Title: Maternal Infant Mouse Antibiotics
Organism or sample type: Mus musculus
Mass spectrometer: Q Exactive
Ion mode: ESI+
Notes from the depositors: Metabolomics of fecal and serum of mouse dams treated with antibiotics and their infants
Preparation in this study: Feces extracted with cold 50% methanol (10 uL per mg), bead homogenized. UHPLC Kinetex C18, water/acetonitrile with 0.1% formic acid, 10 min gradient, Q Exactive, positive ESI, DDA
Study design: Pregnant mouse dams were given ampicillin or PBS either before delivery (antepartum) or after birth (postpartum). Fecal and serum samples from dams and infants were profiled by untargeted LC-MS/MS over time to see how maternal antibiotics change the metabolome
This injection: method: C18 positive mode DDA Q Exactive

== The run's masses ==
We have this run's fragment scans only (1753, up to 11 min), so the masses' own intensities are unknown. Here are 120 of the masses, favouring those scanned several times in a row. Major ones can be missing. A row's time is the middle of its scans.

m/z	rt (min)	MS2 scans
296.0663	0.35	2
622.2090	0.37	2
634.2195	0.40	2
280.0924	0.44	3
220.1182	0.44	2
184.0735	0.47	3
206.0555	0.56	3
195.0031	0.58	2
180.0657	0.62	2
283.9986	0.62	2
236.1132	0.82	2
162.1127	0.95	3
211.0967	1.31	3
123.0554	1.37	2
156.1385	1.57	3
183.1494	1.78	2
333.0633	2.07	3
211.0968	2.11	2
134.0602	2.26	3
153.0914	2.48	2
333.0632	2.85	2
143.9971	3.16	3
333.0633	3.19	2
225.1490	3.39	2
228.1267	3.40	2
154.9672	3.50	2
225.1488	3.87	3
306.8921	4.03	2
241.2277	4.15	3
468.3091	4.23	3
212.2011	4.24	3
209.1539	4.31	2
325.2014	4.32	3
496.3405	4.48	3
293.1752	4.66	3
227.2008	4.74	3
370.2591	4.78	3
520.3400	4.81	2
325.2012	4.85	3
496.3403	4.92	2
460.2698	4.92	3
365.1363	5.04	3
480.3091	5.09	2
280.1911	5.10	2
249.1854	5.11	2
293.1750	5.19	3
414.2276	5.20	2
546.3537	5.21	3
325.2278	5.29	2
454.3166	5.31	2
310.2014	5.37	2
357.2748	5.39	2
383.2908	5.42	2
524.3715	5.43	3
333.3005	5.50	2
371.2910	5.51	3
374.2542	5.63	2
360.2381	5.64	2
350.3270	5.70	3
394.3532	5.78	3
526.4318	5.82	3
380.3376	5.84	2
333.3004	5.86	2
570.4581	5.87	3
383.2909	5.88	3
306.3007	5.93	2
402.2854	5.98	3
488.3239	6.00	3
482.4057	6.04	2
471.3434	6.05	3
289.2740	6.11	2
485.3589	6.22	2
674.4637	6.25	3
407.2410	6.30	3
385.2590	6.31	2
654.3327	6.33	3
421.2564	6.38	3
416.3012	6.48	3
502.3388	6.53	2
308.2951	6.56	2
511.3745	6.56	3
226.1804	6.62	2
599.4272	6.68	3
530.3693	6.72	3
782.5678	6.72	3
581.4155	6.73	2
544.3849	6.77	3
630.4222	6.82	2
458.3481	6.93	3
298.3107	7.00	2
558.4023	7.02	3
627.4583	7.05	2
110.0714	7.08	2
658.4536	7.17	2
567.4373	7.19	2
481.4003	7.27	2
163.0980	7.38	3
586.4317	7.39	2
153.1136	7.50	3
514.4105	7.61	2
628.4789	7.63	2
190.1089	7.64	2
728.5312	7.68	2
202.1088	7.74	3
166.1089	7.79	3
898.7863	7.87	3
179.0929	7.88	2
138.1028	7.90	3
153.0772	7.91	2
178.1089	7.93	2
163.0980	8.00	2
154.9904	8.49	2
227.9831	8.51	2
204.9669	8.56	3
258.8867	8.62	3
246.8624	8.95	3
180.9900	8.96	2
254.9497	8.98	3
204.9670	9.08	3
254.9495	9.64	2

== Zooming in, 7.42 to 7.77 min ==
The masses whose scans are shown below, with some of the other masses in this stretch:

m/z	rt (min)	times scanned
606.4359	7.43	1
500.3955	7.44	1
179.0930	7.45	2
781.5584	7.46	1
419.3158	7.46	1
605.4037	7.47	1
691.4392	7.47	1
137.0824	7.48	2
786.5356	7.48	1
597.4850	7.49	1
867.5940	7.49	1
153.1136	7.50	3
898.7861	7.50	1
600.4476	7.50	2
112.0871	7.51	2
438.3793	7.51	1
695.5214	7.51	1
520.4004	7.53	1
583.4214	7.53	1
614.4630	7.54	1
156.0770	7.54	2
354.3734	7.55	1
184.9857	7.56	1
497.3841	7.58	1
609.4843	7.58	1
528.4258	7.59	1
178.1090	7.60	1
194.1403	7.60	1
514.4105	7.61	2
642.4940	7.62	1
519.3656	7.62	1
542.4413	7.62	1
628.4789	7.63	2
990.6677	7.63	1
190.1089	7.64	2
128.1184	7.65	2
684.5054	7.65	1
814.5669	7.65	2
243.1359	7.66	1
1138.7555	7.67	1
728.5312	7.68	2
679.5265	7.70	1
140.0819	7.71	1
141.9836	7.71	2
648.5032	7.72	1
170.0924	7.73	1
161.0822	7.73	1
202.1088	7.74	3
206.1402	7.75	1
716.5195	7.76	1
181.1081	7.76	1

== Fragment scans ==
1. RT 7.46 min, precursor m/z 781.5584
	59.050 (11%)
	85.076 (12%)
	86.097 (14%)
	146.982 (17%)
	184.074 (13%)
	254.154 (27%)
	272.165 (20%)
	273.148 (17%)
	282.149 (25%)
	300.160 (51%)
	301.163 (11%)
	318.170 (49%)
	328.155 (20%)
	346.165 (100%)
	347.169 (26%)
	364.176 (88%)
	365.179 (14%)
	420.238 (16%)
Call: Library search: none. No formula scored well. Low-mass fragments fit 86.097 C5H12N+, 85.076 C4H9N2+, 59.050 C3H7O+.

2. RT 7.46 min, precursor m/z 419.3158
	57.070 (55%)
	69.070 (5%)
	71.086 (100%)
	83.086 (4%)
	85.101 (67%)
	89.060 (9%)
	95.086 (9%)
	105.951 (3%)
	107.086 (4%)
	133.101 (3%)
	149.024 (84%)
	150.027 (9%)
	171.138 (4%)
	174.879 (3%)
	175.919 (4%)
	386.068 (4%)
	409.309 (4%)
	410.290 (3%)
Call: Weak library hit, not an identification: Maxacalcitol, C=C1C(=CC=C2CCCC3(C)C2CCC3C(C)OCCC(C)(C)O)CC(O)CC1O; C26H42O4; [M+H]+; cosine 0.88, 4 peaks. Tentative formulas, best first: C26H43O4+ 0.88. Assuming C26H43O4+: peaks explained: 171.138 C10H19O2+, 149.024 C8H5O3+, 107.086 C8H11+, 95.086 C7H11+, 85.101 C6H13+, 83.086 C6H11+, 71.086 C5H11+, 69.070 C5H9+, 57.070 C4H9+.

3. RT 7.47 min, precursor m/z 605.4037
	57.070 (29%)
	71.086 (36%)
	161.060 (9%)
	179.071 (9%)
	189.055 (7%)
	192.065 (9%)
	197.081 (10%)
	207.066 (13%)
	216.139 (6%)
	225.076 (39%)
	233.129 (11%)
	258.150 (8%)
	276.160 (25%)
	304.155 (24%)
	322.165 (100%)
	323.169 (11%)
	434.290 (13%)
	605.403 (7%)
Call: Ion formula probably C33H58NaO8+. This ion alone may not settle the call.

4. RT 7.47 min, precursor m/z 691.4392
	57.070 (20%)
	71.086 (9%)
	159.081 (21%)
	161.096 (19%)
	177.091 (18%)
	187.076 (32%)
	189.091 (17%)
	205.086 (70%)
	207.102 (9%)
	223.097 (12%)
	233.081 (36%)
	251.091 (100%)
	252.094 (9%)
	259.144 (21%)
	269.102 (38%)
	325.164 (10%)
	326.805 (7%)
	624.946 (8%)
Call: Ion formula probably C37H64NaO10+. This ion alone may not settle the call. (p = 0.72).
Peak formulas, by exact mass: m/z 57.070 C4H9+ | m/z 71.086 C5H11+ | m/z 159.081 C11H11O+ | m/z 161.096 C11H13O+ | m/z 177.091 C11H13O2+ | m/z 187.076 C12H11O2+ | m/z 189.091 C12H13O2+ | m/z 205.086 C12H13O3+ | m/z 207.102 C12H15O3+ | m/z 223.097 C12H15O4+ | m/z 233.081 C13H13O4+ | m/z 251.091 C13H15O5+ | m/z 269.102 C13H17O6+

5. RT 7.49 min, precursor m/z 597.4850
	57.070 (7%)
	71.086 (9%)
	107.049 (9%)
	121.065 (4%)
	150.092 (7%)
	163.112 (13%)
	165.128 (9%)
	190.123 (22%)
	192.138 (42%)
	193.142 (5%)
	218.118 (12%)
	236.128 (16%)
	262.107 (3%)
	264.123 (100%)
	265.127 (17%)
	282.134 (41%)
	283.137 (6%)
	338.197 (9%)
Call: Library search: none. Tentative formulas, best first: C34H65N2O6+ 0.26. Low-mass fragments fit 165.128 C11H17O+, 163.112 C11H15O+, 150.092 C9H12NO+, 107.049 C7H7O+, 71.086 C5H11+, 57.070 C4H9+.

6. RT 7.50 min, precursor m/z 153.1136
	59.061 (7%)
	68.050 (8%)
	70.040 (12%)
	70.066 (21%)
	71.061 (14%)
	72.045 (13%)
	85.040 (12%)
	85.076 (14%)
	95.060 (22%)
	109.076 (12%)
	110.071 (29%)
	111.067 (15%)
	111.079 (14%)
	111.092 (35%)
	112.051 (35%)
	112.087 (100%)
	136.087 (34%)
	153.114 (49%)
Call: The ion is C7H13N4+. (p = 0.99).
Peak formulas, by exact mass: m/z 59.061 C2H7N2+ (C5H6N2 lost) | m/z 68.050 C4H6N+ (C3H7N3 lost) | m/z 70.066 C4H8N+ (C3H5N3 lost) | m/z 71.061 C3H7N2+ (C4H6N2 lost) | m/z 85.076 C4H9N2+ (C3H4N2 lost) | m/z 95.060 C5H7N2+ (C2H6N2 lost) | m/z 109.076 C6H9N2+ (CH4N2 lost) | m/z 110.071 C5H8N3+ (C2H5N lost) | m/z 111.067 C4H7N4+ (C3H6 lost) | m/z 111.092 C6H11N2+ (CH2N2 lost) | m/z 112.087 C5H10N3+ (C2H3N lost) | m/z 136.087 C7H10N3+ (NH3 lost) | m/z 153.114 C7H13N4+ precursor

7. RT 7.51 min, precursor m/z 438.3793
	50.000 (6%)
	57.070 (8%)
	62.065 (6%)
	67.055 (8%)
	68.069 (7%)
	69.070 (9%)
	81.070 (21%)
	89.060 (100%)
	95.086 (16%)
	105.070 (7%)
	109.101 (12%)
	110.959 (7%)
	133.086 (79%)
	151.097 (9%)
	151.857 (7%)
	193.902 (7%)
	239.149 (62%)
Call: Ion C23H52NO6+, likely [M+NH4]+ of C23H48O6; structure open. (p = 0.85). Class: Organooxygen compounds.
Peak formulas, by exact mass: m/z 57.070 C4H9+ | m/z 67.055 C5H7+ | m/z 69.070 C5H9+ | m/z 81.070 C6H9+ | m/z 95.086 C7H11+ | m/z 105.070 C8H9+ | m/z 109.101 C8H13+ | m/z 151.097 C6H15O4+ | m/z 239.149 C10H23O6+
Ranked candidates for C23H48O6 [M+NH4]+: 2-[2-[2-[2-(2-tridecoxyethoxy)ethoxy]ethoxy]ethoxy]ethanol, CCCCCCCCCCCCCOCCOCCOCCOCCOCCO, p=13% | CCCCCCCCCCCC(C)OCCOCCOCCOCCOCCO (in silico), p=8% | CCCCCCCC(CCCCC)OCCOCCOCCOCCOCCO, p=3% | something else, p=76%

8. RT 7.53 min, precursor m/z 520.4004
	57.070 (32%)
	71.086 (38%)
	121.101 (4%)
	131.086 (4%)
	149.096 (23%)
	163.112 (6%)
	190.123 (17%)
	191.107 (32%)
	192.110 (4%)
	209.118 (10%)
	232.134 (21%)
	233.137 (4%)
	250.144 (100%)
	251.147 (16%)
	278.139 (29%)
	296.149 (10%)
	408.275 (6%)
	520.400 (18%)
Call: Ion formula probably C31H54NO5+. (p = 0.53).
Peak formulas, by exact mass: m/z 57.070 C4H9+ | m/z 71.086 C5H11+ | m/z 131.086 C10H11+ | m/z 149.096 C10H13O+ | m/z 163.112 C11H15O+ | m/z 190.123 C12H16NO+ | m/z 191.107 C12H15O2+ | m/z 209.118 C12H17O3+ | m/z 232.134 C14H18NO2+ | m/z 250.144 C14H20NO3+ | m/z 278.139 C15H20NO4+ | m/z 296.149 C15H22NO5+ | m/z 408.275 C23H38NO5+ | m/z 520.400 C31H54NO5+ precursor

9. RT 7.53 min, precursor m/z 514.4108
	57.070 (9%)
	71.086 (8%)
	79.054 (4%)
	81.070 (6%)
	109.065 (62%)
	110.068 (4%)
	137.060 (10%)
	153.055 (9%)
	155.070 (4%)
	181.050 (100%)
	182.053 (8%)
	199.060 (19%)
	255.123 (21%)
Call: Ion formula probably C29H56NO6+. This ion alone may not settle the call. (p = 0.59).
Peak formulas, by exact mass: m/z 57.070 C4H9+ | m/z 71.086 C5H11+ | m/z 81.070 C6H9+ | m/z 109.065 C7H9O+ | m/z 137.060 C8H9O2+ | m/z 153.055 C8H9O3+ | m/z 155.070 C8H11O3+ | m/z 181.050 C9H9O4+ | m/z 199.060 C9H11O5+ | m/z 255.123 C13H19O5+

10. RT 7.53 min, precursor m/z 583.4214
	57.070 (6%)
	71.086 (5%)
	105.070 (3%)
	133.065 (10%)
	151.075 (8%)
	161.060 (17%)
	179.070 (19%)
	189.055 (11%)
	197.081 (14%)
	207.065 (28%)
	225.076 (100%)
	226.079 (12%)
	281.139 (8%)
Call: Ion formula probably C33H59O8+. This ion alone may not settle the call. (p = 0.73).
Peak formulas, by exact mass: m/z 57.070 C4H9+ | m/z 71.086 C5H11+ | m/z 133.065 C9H9O+ | m/z 151.075 C9H11O2+ | m/z 161.060 C10H9O2+ | m/z 179.070 C10H11O3+ | m/z 189.055 C11H9O3+ | m/z 197.081 C10H13O4+ | m/z 207.065 C11H11O4+ | m/z 225.076 C11H13O5+ | m/z 281.139 C15H21O5+

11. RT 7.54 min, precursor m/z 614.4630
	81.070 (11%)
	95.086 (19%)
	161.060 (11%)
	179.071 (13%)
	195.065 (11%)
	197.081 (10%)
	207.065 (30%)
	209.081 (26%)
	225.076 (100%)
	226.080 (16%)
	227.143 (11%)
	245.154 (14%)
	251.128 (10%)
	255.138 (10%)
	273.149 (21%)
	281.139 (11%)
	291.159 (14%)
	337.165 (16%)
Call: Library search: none. No formula scored well. Low-mass fragments fit 95.086 C7H11+, 81.070 C6H9+.

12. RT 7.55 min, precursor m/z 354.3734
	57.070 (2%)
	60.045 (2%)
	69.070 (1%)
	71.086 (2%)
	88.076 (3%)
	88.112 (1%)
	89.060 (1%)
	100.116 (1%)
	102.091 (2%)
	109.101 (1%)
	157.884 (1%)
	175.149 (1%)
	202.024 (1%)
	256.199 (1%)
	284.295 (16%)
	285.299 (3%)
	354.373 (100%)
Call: Ion C23H48NO+, likely [M+H]+ of C23H47NO; structure open. (p = 0.95). Class: Fatty Acyls.
Peak formulas, by exact mass: m/z 57.070 C4H9+ | m/z 60.045 C2H6NO+ | m/z 71.086 C5H11+ | m/z 88.076 C4H10NO+ | m/z 88.112 C5H14N+ | m/z 102.091 C5H12NO+ | m/z 284.295 C18H38NO+ (C5H10 lost) | m/z 354.373 C23H48NO+ precursor

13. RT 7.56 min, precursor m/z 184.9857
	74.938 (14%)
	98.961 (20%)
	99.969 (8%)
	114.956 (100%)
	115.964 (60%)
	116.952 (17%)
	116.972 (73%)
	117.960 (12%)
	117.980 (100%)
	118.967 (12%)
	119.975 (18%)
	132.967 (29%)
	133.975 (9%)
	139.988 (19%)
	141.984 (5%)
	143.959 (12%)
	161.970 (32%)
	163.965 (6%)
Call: Likely inorganic or metal-containing ion. This scan alone may not settle the call. (p = 0.78)

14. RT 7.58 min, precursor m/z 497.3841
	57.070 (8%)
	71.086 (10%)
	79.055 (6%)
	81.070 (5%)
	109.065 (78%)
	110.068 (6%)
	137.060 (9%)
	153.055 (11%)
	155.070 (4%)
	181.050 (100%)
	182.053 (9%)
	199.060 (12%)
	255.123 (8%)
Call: Ion formula probably C29H53O6+. (p = 0.62).
Peak formulas, by exact mass: m/z 57.070 C4H9+ | m/z 71.086 C5H11+ | m/z 79.055 C6H7+ | m/z 81.070 C6H9+ | m/z 109.065 C7H9O+ | m/z 137.060 C8H9O2+ | m/z 153.055 C8H9O3+ | m/z 155.070 C8H11O3+ | m/z 181.050 C9H9O4+ | m/z 199.060 C9H11O5+ | m/z 255.123 C13H19O5+
Ranked candidates for C29H52O6 [M+H]+: 2,3-bis(decoxycarbonyl)cyclohexane-1-carboxylic acid, CCCCCCCCCCOC(=O)C1CCCC(C(=O)O)C1C(=O)OCCCCCCCCCC, p=4% | CC(C)CCCCCCCOC(=O)C1CCCC(C(=O)O)C1C(=O)OCCCCCCCC(C)C, p=4% | 2,6-bis(decoxycarbonyl)cyclohexane-1-carboxylic acid, CCCCCCCCCCOC(=O)C1CCCC(C(=O)OCCCCCCCCCC)C1C(=O)O, p=4% | CC(C)CCCCCCCOC(=O)C1CCC(C(=O)O)CC1C(=O)OCCCCCCCC(C)C, p=4% | something else, p=84%

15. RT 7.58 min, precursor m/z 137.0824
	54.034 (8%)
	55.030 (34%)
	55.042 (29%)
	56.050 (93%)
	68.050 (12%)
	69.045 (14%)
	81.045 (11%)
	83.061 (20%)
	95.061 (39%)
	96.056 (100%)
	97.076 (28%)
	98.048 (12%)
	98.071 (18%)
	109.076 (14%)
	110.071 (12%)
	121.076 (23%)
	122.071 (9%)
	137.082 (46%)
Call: The ion is C6H9N4+. (p = 0.96).
Peak formulas, by exact mass: m/z 54.034 C3H4N+ (C3H5N3 lost) | m/z 55.030 C2H3N2+ (C4H6N2 lost) | m/z 56.050 C3H6N+ (C3H3N3 lost) | m/z 68.050 C4H6N+ (C2H3N3 lost) | m/z 69.045 C3H5N2+ (C3H4N2 lost) | m/z 81.045 C4H5N2+ (C2H4N2 lost) | m/z 83.061 C4H7N2+ (C2H2N2 lost) | m/z 95.061 C5H7N2+ (CH2N2 lost) | m/z 96.056 C4H6N3+ (C2H3N lost) | m/z 97.076 C5H9N2+ (CN2 lost) | m/z 98.071 C4H8N3+ (C2HN lost) | m/z 110.071 C5H8N3+ (HCN lost) | m/z 137.082 C6H9N4+ precursor

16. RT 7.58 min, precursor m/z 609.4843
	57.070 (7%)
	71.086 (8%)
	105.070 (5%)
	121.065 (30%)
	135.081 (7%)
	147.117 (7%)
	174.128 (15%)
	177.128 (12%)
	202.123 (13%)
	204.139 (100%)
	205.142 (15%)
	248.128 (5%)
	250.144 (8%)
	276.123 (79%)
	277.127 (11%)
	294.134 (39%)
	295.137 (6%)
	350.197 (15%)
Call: Ion formula probably C35H65N2O6+. This ion alone may not settle the call. (p = 0.63).
Peak formulas, by exact mass: m/z 57.070 C4H9+ | m/z 71.086 C5H11+ | m/z 105.070 C8H9+ | m/z 121.065 C8H9O+ | m/z 135.081 C9H11O+ | m/z 147.117 C11H15+ | m/z 174.128 C12H16N+ | m/z 177.128 C12H17O+ | m/z 202.123 C13H16NO+ | m/z 204.139 C13H18NO+ | m/z 248.128 C14H18NO3+ | m/z 250.144 C14H20NO3+ | m/z 276.123 C15H18NO4+ | m/z 294.134 C15H20NO5+

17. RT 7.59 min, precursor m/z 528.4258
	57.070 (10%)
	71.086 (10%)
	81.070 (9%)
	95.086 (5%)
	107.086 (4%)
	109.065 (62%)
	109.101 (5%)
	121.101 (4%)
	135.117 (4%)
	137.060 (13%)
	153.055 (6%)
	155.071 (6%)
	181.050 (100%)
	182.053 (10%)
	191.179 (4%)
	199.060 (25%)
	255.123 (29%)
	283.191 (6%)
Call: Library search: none. No formula scored well. Low-mass fragments fit 155.071 C8H11O3+, 153.055 C8H9O3+, 137.060 C8H9O2+, 109.065 C7H9O+, 95.086 C7H11+, 81.070 C6H9+, 71.086 C5H11+, 57.070 C4H9+.

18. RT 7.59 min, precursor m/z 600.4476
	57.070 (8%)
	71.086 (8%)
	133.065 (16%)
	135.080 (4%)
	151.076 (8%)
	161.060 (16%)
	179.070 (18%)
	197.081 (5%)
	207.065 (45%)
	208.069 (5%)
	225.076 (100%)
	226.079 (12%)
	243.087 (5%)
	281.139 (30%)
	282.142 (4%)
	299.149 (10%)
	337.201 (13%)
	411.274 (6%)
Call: Ion C33H62NO8+, likely [M+NH4]+ of C33H58O8; structure open. (p = 0.81). Class: Carboxylic acids and derivatives.
Peak formulas, by exact mass: m/z 57.070 C4H9+ | m/z 71.086 C5H11+ | m/z 133.065 C9H9O+ | m/z 135.080 C9H11O+ | m/z 151.076 C9H11O2+ | m/z 161.060 C10H9O2+ | m/z 179.070 C10H11O3+ | m/z 197.081 C10H13O4+ | m/z 207.065 C11H11O4+ | m/z 225.076 C11H13O5+ | m/z 243.087 C11H15O6+ | m/z 281.139 C15H21O5+ | m/z 299.149 C15H23O6+ | m/z 411.274 C23H39O6+

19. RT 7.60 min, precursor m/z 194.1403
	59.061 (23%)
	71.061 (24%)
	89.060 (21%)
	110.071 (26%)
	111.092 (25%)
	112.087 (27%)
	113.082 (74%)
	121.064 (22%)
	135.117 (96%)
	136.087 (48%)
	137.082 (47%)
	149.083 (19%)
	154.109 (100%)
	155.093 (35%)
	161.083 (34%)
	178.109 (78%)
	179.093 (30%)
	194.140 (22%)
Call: Ion formula probably C9H16N5+. (p = 0.57).
Peak formulas, by exact mass: m/z 59.061 C2H7N2+ | m/z 71.061 C3H7N2+ | m/z 110.071 C5H8N3+ (C4H8N2 lost) | m/z 111.092 C6H11N2+ (C3H5N3 lost) | m/z 112.087 C5H10N3+ (C4H6N2 lost) | m/z 113.082 C4H9N4+ (C5H7N lost) | m/z 121.064 C6H7N3+• | m/z 136.087 C7H10N3+ (C2H6N2 lost) | m/z 137.082 C6H9N4+ (C3H7N lost) | m/z 149.083 C7H9N4+ (C2H7N lost) | m/z 154.109 C6H12N5+ (C3H4 lost) | m/z 178.109 C8H12N5+ (CH4 lost) | m/z 194.140 C9H16N5+ precursor

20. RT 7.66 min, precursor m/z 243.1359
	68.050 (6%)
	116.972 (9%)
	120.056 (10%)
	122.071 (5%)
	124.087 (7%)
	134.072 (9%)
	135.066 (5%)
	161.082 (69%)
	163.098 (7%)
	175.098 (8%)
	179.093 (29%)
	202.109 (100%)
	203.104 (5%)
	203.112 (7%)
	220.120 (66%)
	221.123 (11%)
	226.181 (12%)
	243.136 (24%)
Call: The ion is C12H15N6+. This ion alone may not settle the call. (p = 0.94).
Peak formulas, by exact mass: m/z 68.050 C4H6N+ | m/z 120.056 C6H6N3+ | m/z 122.071 C6H8N3+ | m/z 124.087 C6H10N3+ | m/z 134.072 C7H8N3+ | m/z 135.066 C6H7N4+ | m/z 161.082 C8H9N4+ (C4H6N2 lost) | m/z 163.098 C8H11N4+ (C4H4N2 lost) | m/z 175.098 C9H11N4+ (C3H4N2 lost) | m/z 202.109 C10H12N5+ (C2H3N lost) | m/z 203.104 C9H11N6+ (C3H4 lost) | m/z 243.136 C12H15N6+ precursor

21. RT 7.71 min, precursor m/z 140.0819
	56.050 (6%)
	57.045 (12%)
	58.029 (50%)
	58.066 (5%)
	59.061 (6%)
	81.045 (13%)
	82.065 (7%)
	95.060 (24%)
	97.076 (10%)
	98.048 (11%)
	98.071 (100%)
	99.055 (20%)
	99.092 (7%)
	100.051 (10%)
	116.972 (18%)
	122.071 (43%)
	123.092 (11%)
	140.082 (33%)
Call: The ion is C6H10N3O+. (p = 0.99).
Peak formulas, by exact mass: m/z 56.050 C3H6N+ (C3H4N2O lost) | m/z 57.045 C2H5N2+ (C4H5NO lost) | m/z 58.029 C2H4NO+ (C4H6N2 lost) | m/z 58.066 C3H8N+ (C3H2N2O lost) | m/z 59.061 C2H7N2+ (C4H3NO lost) | m/z 81.045 C4H5N2+ (C2H5NO lost) | m/z 82.065 C5H8N+ (CH2N2O lost) | m/z 95.060 C5H7N2+ (CH3NO lost) | m/z 97.076 C5H9N2+ (HNCO lost) | m/z 98.071 C4H8N3+ (C2H2O lost) | m/z 99.055 C4H7N2O+ (C2H3N lost) | m/z 100.051 C3H6N3O+ (C3H4 lost) | m/z 122.071 C6H8N3+ (H2O lost) | m/z 140.082 C6H10N3O+ precursor

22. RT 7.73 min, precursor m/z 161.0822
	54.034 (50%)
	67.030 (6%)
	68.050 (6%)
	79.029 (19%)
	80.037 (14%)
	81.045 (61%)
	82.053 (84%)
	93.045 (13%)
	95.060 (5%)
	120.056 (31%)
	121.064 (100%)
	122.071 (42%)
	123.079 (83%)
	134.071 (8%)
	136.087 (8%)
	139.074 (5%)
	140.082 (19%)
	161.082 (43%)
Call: The ion is C8H9N4+. (p = 0.94).
Peak formulas, by exact mass: m/z 54.034 C3H4N+ | m/z 67.030 C3H3N2+ (C5H6N2 lost) | m/z 68.050 C4H6N+ (C4H3N3 lost) | m/z 79.029 C4H3N2+ (C4H6N2 lost) | m/z 80.037 C4H4N2+• | m/z 81.045 C4H5N2+ (C4H4N2 lost) | m/z 93.045 C5H5N2+ (C3H4N2 lost) | m/z 95.060 C5H7N2+ (C3H2N2 lost) | m/z 120.056 C6H6N3+ (C2H3N lost) | m/z 121.064 C6H7N3+• | m/z 122.071 C6H8N3+ (C2HN lost) | m/z 134.071 C7H8N3+ (HCN lost) | m/z 161.082 C8H9N4+ precursor

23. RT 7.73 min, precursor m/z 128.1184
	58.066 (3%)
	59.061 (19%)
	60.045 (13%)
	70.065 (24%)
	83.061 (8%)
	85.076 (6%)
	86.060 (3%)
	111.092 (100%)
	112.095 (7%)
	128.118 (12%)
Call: The ion is C6H14N3+. (p = 1.00).
Peak formulas, by exact mass: m/z 59.061 C2H7N2+ (C4H7N lost) | m/z 70.065 C4H8N+ (C2H6N2 lost) | m/z 83.061 C4H7N2+ (C2H7N lost) | m/z 85.076 C4H9N2+ (C2H5N lost) | m/z 111.092 C6H11N2+ (NH3 lost) | m/z 128.118 C6H14N3+ precursor
Ranked candidates for C6H13N3 [M+H]+: 2-(2-methyl-4,5-dihydroimidazol-1-yl)ethanamine, CC1=NCCN1CCN, p=10% | something else, p=90%

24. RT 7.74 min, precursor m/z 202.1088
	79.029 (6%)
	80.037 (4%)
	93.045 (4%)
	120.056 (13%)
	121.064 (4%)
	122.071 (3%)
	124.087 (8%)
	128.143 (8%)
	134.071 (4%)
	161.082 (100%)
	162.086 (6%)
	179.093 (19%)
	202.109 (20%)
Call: The ion is C10H12N5+. (p = 0.99).
Peak formulas, by exact mass: m/z 79.029 C4H3N2+ | m/z 93.045 C5H5N2+ | m/z 120.056 C6H6N3+ (C4H6N2 lost) | m/z 124.087 C6H10N3+ (C4H2N2 lost) | m/z 134.071 C7H8N3+ (C3H4N2 lost) | m/z 161.082 C8H9N4+ (C2H3N lost) | m/z 202.109 C10H12N5+ precursor

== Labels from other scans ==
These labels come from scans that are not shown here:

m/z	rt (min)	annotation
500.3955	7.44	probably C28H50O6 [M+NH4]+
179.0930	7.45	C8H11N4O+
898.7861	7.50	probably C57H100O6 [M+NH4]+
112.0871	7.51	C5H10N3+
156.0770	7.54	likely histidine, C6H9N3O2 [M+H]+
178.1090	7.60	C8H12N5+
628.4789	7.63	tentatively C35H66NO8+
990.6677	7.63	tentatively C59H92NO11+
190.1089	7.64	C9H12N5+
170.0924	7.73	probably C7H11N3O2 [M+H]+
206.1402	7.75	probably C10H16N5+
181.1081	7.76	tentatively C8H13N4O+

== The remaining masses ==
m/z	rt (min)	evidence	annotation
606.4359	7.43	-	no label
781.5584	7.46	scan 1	no label
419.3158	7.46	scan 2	no label
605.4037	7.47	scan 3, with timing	probably [M+Na]+ of the molecule that gives 600.4476 (C33H58O8)
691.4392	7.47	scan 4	tentatively C37H64NaO10+
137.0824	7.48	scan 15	C6H9N4+
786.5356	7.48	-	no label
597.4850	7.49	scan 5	no label
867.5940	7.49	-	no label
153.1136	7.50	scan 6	C7H13N4+
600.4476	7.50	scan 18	probably C33H58O8 [M+NH4]+
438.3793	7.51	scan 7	probably C23H48O6 [M+NH4]+
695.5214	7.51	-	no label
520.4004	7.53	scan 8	tentatively C31H54NO5+
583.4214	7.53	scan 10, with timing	probably [M+H]+ of the molecule that gives 600.4476 (C33H58O8)
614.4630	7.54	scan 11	no label
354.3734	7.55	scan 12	probably C23H47NO [M+H]+
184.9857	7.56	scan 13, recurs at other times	probably an inorganic or metal-containing ion (perhaps background, or a peak's tail)
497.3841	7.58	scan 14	tentatively C29H53O6+
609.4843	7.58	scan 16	tentatively C35H65N2O6+
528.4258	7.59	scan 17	no label
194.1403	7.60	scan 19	tentatively C9H16N5+
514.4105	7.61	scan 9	tentatively C29H56NO6+
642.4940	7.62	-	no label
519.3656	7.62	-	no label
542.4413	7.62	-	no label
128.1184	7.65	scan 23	C6H14N3+
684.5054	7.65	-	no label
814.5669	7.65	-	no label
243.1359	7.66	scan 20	probably C12H15N6+
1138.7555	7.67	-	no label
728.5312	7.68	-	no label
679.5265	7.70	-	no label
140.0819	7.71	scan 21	C6H10N3O+
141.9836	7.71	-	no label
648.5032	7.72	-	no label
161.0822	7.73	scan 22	C8H9N4+
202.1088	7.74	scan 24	C10H12N5+
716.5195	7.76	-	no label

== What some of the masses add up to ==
- At 7.50 min, 3 masses probably come from one molecule, C33H58O8: 600.4476 [M+NH4]+, 583.4214 [M+H]+ and 605.4037 [M+Na]+.